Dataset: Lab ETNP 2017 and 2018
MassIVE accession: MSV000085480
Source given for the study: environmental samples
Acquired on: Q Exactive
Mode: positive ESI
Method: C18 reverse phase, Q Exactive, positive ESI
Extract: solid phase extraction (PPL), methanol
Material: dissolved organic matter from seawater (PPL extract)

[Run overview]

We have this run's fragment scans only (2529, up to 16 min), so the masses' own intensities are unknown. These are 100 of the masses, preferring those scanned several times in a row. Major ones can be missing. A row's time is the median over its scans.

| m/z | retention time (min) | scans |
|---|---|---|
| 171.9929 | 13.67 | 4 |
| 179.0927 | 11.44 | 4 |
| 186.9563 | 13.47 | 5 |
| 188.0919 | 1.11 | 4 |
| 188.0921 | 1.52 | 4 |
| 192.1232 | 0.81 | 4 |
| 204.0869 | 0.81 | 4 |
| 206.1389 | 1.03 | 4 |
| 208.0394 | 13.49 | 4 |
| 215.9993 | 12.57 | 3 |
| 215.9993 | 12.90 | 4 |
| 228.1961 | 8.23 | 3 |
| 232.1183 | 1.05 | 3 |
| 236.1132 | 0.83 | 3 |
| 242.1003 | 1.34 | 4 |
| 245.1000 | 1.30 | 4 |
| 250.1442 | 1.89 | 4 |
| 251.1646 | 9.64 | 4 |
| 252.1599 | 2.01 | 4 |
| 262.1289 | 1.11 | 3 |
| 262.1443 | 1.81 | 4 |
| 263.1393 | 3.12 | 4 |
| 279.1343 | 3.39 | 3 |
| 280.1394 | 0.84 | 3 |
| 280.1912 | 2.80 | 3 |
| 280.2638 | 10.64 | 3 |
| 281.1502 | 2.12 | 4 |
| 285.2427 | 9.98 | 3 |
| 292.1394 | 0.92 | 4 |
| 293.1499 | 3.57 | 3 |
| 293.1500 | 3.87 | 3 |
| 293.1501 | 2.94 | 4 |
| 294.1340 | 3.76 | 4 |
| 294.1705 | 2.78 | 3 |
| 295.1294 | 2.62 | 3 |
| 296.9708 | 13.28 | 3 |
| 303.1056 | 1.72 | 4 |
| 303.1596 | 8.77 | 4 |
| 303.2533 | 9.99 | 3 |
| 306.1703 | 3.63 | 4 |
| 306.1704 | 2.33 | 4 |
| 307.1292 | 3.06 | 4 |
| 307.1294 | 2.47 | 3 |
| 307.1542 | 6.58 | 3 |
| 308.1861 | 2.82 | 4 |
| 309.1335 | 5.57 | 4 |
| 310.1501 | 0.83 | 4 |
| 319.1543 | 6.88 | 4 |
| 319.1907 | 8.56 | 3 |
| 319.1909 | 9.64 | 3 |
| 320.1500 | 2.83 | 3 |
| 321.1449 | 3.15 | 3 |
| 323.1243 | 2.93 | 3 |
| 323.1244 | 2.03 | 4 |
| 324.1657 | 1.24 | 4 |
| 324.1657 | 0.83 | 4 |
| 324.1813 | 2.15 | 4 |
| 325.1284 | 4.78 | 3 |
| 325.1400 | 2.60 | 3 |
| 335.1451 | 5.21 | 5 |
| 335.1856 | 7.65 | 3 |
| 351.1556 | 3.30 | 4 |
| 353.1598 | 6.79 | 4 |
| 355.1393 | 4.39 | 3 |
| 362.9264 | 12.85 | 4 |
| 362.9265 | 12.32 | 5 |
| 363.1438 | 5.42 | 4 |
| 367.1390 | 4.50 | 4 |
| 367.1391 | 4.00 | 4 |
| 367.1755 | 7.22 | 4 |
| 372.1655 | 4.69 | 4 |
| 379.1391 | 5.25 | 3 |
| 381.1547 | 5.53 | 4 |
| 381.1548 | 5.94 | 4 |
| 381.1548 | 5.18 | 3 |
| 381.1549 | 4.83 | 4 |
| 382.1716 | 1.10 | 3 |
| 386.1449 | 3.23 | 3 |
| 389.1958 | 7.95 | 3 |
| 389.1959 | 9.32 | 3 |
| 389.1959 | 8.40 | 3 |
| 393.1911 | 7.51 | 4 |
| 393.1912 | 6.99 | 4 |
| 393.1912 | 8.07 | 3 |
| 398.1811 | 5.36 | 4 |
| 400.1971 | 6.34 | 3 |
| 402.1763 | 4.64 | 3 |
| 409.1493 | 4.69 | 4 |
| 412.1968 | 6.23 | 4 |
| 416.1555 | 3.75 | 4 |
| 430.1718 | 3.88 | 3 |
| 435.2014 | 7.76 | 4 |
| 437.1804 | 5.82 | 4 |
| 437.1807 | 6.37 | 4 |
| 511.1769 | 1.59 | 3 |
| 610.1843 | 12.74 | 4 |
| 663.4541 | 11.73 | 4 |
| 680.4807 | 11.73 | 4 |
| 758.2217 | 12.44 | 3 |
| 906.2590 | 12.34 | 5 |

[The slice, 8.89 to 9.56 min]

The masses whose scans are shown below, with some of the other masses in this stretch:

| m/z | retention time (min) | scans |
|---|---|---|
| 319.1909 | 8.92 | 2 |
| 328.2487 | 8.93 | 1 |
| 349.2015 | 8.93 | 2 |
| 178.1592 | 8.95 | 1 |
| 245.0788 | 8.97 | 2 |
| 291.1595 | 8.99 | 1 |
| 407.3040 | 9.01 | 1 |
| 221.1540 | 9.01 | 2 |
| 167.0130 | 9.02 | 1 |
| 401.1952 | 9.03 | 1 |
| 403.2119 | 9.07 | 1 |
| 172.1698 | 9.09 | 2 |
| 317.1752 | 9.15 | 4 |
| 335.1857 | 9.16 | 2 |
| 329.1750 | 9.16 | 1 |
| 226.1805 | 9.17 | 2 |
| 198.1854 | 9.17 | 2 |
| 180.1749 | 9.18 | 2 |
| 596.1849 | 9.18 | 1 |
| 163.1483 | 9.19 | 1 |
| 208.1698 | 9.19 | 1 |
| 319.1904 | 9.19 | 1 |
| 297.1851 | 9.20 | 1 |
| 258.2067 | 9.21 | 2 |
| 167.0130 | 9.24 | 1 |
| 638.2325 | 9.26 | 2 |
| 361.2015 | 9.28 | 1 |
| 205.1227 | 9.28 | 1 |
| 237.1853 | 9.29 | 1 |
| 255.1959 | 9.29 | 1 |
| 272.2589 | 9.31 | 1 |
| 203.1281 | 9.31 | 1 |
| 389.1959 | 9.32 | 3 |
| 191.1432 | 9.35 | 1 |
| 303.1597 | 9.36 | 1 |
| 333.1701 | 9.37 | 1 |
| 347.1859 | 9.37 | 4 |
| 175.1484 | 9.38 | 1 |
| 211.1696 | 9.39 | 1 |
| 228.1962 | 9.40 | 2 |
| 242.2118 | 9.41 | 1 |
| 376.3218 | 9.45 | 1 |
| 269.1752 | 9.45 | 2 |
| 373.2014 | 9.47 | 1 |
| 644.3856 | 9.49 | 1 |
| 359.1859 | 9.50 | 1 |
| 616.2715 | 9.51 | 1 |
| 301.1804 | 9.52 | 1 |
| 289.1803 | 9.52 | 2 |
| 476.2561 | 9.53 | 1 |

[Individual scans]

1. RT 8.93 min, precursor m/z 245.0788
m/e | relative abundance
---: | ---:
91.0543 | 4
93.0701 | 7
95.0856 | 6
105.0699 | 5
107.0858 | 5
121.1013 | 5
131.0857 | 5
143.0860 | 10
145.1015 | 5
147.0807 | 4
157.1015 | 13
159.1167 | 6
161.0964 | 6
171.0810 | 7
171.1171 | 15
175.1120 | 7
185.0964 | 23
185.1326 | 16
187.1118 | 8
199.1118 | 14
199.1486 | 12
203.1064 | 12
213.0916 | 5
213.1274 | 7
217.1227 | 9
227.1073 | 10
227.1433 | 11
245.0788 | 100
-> C12H14NaO4+; most likely C12H14O4 as [M+Na]+. No structure assigned.

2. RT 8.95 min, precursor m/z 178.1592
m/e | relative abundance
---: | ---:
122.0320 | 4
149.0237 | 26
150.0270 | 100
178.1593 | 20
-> Composition C12H20N+; not identified further. Another ion of the same compound would help confirm this. Some main peaks are unassigned, so the spectrum may be mixed.

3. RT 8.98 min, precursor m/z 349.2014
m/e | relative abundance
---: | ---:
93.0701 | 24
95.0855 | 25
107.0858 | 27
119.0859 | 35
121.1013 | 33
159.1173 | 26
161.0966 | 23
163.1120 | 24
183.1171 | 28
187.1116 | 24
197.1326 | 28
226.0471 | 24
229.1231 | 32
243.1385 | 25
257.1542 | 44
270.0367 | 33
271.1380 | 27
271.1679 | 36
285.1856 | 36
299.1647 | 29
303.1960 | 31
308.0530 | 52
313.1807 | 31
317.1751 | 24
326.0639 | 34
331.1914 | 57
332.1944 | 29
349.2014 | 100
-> Neutral losses: H2O to 331.1914, 2 H2O to 313.1807, CH2O2 to 303.1960, CH2O2 + H2O to 285.1856. C20H29O5+; most likely C20H28O5 as [M+H]+. No structure assigned. (p = 0.81)

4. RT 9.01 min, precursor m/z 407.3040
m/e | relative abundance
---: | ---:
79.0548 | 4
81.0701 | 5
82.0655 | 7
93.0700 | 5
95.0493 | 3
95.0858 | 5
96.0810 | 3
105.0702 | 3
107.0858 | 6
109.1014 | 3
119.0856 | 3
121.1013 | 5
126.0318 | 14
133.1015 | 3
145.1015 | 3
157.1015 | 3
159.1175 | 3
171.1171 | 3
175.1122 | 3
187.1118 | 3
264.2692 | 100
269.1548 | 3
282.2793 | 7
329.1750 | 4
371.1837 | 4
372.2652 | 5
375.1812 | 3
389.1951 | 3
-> Fragments with one fitting formula: 107.0858 C8H11+, 95.0858 C7H11+, 82.0655 C5H8N+. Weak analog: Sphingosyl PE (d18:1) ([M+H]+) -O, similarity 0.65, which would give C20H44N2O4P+.

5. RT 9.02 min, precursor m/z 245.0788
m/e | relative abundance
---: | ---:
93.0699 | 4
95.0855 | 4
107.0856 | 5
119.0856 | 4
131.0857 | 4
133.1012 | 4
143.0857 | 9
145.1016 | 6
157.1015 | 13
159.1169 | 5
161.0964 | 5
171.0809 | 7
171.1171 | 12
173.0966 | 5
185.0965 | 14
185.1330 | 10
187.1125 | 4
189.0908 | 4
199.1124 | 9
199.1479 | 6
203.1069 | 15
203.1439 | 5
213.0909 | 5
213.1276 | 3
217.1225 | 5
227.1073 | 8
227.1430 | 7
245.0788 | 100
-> Peaks explained: 171.0809 C12H11O+, 161.0964 C11H13O+, 143.0857 C11H11+, 107.0856 C8H11+. Best ion formula, uncertain: C12H14NaO4+.

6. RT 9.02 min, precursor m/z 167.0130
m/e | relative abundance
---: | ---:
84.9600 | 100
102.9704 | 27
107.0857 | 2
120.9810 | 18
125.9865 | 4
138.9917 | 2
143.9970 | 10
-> Reads as inorganic or metal-containing ion. (p = 0.80)

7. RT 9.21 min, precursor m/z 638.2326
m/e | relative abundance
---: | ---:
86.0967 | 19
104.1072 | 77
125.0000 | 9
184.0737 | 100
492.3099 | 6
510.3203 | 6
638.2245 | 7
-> Fragments with one fitting formula: 104.1072 C5H14NO+, 86.0967 C5H12N+. Commonly read as 104.1072 (choline), though other structures fit.

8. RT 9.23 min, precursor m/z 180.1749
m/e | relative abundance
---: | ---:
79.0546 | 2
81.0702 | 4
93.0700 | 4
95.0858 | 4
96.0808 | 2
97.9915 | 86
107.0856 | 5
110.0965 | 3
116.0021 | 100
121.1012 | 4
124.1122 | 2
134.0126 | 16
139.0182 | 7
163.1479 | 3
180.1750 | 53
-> Composition C12H22N+; not identified further. A better scan would help confirm this. Some main peaks are unassigned, so the spectrum may be mixed.

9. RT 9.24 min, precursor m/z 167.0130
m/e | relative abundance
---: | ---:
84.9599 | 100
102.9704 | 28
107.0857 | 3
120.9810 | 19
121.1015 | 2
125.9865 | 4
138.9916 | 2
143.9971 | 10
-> Reads as inorganic or metal-containing ion. (p = 0.80)

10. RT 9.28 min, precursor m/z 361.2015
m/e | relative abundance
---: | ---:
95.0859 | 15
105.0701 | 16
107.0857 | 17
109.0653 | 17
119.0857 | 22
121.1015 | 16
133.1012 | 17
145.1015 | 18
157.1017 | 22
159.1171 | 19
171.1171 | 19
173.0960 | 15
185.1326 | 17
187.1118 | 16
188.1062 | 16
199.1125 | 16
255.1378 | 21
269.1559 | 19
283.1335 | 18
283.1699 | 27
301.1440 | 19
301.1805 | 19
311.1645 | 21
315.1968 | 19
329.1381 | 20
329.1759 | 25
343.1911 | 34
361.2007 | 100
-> Composition C21H29O5+; not identified further. (p = 1.00)

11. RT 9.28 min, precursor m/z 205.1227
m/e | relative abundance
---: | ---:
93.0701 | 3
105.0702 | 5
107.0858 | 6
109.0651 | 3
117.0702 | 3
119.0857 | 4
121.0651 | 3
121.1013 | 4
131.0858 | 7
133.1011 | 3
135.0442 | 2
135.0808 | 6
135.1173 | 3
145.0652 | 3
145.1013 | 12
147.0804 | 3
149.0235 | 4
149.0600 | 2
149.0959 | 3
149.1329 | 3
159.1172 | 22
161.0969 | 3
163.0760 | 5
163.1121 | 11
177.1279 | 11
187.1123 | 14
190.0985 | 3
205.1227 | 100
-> Composition C13H17O2+; not identified further. (p = 1.00)

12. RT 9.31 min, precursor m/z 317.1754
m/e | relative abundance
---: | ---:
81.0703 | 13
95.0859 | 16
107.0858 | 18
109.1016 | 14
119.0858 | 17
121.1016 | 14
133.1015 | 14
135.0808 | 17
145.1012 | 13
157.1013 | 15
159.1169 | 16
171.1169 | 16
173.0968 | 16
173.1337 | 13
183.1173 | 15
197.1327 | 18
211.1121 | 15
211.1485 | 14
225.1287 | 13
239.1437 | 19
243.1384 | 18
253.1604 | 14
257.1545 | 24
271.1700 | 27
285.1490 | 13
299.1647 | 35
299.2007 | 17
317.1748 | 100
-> Composition C19H25O4+; not identified further. (p = 1.00)

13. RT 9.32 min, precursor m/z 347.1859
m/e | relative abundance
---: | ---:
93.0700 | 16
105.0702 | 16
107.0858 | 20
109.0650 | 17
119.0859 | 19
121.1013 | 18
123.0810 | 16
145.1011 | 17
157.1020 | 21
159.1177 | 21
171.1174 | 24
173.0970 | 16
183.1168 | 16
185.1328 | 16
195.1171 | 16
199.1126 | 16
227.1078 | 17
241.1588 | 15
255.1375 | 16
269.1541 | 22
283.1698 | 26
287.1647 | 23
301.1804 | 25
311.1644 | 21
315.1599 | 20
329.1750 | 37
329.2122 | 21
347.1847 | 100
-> Composition C20H27O5+; not identified further. (p = 1.00)

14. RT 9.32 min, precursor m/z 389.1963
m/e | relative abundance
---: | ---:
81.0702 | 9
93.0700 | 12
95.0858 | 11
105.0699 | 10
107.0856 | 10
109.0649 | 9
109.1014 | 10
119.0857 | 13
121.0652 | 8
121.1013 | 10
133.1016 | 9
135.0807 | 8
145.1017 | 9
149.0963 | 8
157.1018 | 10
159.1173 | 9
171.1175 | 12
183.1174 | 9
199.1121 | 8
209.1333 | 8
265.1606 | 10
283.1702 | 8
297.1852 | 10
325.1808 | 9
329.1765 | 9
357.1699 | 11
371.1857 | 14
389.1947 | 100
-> Peaks explained: 371.1857 C22H27O5+, 171.1175 C13H15+, 119.0857 C9H11+. Composition C22H29O6+; not identified further. (p = 1.00)

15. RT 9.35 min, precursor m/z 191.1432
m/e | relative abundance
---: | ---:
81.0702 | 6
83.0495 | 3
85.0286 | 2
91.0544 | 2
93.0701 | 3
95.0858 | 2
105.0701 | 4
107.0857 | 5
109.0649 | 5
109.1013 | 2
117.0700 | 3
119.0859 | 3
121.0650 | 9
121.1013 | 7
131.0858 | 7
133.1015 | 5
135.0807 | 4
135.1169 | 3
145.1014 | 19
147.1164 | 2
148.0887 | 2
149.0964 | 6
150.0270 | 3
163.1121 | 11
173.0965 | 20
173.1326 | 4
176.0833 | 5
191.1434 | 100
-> Neutral losses: H2O to 173.1326, C2H4 to 163.1121, C3H6 to 149.0964, C2H6O to 145.1014. Peaks explained: 163.1121 C11H15O+, 149.0964 C10H13O+, 145.1014 C11H13+, 131.0858 C10H11+, 121.1013 C9H13+, 121.0650 C8H9O+. Composition C13H19O+; not identified further. (p = 1.00)

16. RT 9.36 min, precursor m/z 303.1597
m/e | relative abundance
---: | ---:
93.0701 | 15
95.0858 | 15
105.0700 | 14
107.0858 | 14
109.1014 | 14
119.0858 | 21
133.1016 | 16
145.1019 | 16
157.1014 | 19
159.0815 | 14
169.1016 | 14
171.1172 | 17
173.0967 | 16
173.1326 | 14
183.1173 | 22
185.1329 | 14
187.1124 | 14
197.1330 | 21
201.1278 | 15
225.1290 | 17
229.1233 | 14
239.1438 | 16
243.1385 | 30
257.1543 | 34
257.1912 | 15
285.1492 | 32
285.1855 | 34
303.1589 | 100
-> Composition C18H23O4+; not identified further. (p = 1.00)

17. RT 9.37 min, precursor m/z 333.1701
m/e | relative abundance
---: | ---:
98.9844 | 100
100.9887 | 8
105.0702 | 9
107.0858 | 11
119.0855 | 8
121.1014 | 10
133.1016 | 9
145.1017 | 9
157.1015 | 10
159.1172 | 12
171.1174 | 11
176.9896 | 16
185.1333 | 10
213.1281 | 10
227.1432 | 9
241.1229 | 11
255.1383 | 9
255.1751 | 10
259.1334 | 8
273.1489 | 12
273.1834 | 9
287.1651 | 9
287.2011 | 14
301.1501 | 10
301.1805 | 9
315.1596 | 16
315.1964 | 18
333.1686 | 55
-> Neutral losses: H2O to 315.1596, C2H4O2 to 273.1489, C6H10O5 to 171.1174. Composition C19H25O5+; not identified further. A better scan would help confirm this.

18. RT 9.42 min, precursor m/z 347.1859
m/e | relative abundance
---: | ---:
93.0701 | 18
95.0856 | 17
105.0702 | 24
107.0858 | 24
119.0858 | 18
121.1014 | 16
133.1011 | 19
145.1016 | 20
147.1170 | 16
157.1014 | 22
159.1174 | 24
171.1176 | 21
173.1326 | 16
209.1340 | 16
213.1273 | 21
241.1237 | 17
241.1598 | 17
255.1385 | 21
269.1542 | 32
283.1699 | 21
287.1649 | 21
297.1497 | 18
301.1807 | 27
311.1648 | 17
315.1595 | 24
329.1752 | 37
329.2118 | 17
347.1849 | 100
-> Composition C20H27O5+; not identified further. (p = 1.00)

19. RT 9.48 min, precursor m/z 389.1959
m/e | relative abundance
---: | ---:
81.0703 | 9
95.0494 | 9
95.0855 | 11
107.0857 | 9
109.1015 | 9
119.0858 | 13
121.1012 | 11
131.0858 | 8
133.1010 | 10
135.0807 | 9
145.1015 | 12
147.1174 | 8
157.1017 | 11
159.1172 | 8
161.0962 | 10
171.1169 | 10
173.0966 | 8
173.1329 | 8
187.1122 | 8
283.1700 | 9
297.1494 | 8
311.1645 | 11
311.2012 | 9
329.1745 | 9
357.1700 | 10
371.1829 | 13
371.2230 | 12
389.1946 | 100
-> Neutral losses: CH4O to 357.1700, C2H4O2 to 329.1745. Composition C22H29O6+; not identified further. (p = 1.00)

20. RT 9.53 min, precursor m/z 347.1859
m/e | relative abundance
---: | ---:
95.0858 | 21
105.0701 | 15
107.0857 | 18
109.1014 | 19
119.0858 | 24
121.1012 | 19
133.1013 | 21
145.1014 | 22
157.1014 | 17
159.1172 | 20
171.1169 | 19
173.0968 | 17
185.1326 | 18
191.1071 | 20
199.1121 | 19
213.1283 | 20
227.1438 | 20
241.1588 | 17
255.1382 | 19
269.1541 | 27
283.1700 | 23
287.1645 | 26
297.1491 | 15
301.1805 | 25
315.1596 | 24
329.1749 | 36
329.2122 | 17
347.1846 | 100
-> Composition C20H27O5+; not identified further. (p = 0.99)

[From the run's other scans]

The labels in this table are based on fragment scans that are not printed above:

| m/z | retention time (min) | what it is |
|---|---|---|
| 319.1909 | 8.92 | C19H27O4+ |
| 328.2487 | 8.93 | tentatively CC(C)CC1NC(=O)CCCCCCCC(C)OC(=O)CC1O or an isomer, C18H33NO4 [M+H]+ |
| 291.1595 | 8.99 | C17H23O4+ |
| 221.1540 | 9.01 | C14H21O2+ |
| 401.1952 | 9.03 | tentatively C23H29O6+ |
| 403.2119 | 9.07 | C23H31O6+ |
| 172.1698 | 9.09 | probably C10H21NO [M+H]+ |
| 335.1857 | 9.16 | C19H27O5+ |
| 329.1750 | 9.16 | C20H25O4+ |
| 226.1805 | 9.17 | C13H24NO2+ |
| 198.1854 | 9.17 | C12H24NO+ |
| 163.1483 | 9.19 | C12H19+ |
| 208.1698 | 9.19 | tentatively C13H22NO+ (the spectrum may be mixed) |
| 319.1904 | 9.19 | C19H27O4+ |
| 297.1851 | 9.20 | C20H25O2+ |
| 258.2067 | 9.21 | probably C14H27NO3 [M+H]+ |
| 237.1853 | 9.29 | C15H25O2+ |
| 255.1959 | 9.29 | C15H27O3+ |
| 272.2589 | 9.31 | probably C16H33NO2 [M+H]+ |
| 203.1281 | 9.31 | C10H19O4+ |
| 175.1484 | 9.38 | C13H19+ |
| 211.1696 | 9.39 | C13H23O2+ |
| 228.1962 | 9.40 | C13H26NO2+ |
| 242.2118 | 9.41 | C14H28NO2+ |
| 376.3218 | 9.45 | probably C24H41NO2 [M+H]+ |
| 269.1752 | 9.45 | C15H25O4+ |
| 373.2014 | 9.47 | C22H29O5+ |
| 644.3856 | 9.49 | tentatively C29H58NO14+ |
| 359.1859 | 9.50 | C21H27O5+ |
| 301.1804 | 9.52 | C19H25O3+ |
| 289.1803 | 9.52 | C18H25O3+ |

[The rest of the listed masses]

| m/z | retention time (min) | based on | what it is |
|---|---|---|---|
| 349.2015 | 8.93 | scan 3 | probably C20H28O5 [M+H]+ |
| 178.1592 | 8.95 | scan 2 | probably C12H20N+ (the spectrum may be mixed) |
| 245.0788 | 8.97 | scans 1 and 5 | probably C12H14O4 [M+Na]+ |
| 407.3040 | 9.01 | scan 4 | unknown |
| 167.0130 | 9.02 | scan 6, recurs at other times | probably an inorganic or metal-containing ion (perhaps background, or a peak's tail) |
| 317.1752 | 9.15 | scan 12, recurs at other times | C19H25O4+ (perhaps background, or a peak's tail) |
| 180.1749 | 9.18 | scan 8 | probably C12H22N+ (the spectrum may be mixed) |
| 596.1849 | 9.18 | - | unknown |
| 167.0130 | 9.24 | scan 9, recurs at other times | probably an inorganic or metal-containing ion (perhaps background, or a peak's tail) |
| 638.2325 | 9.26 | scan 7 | unknown |
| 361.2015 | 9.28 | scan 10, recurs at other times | C21H29O5+ (perhaps background, or a peak's tail) |
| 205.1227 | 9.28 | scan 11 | C13H17O2+ |
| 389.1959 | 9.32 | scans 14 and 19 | C22H29O6+ |
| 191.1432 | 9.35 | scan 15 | C13H19O+ |
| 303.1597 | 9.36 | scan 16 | C18H23O4+ |
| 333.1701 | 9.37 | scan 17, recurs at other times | probably C19H25O5+ (perhaps background, or a peak's tail) |
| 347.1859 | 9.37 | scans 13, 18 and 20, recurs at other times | C20H27O5+ (perhaps background, or a peak's tail) |
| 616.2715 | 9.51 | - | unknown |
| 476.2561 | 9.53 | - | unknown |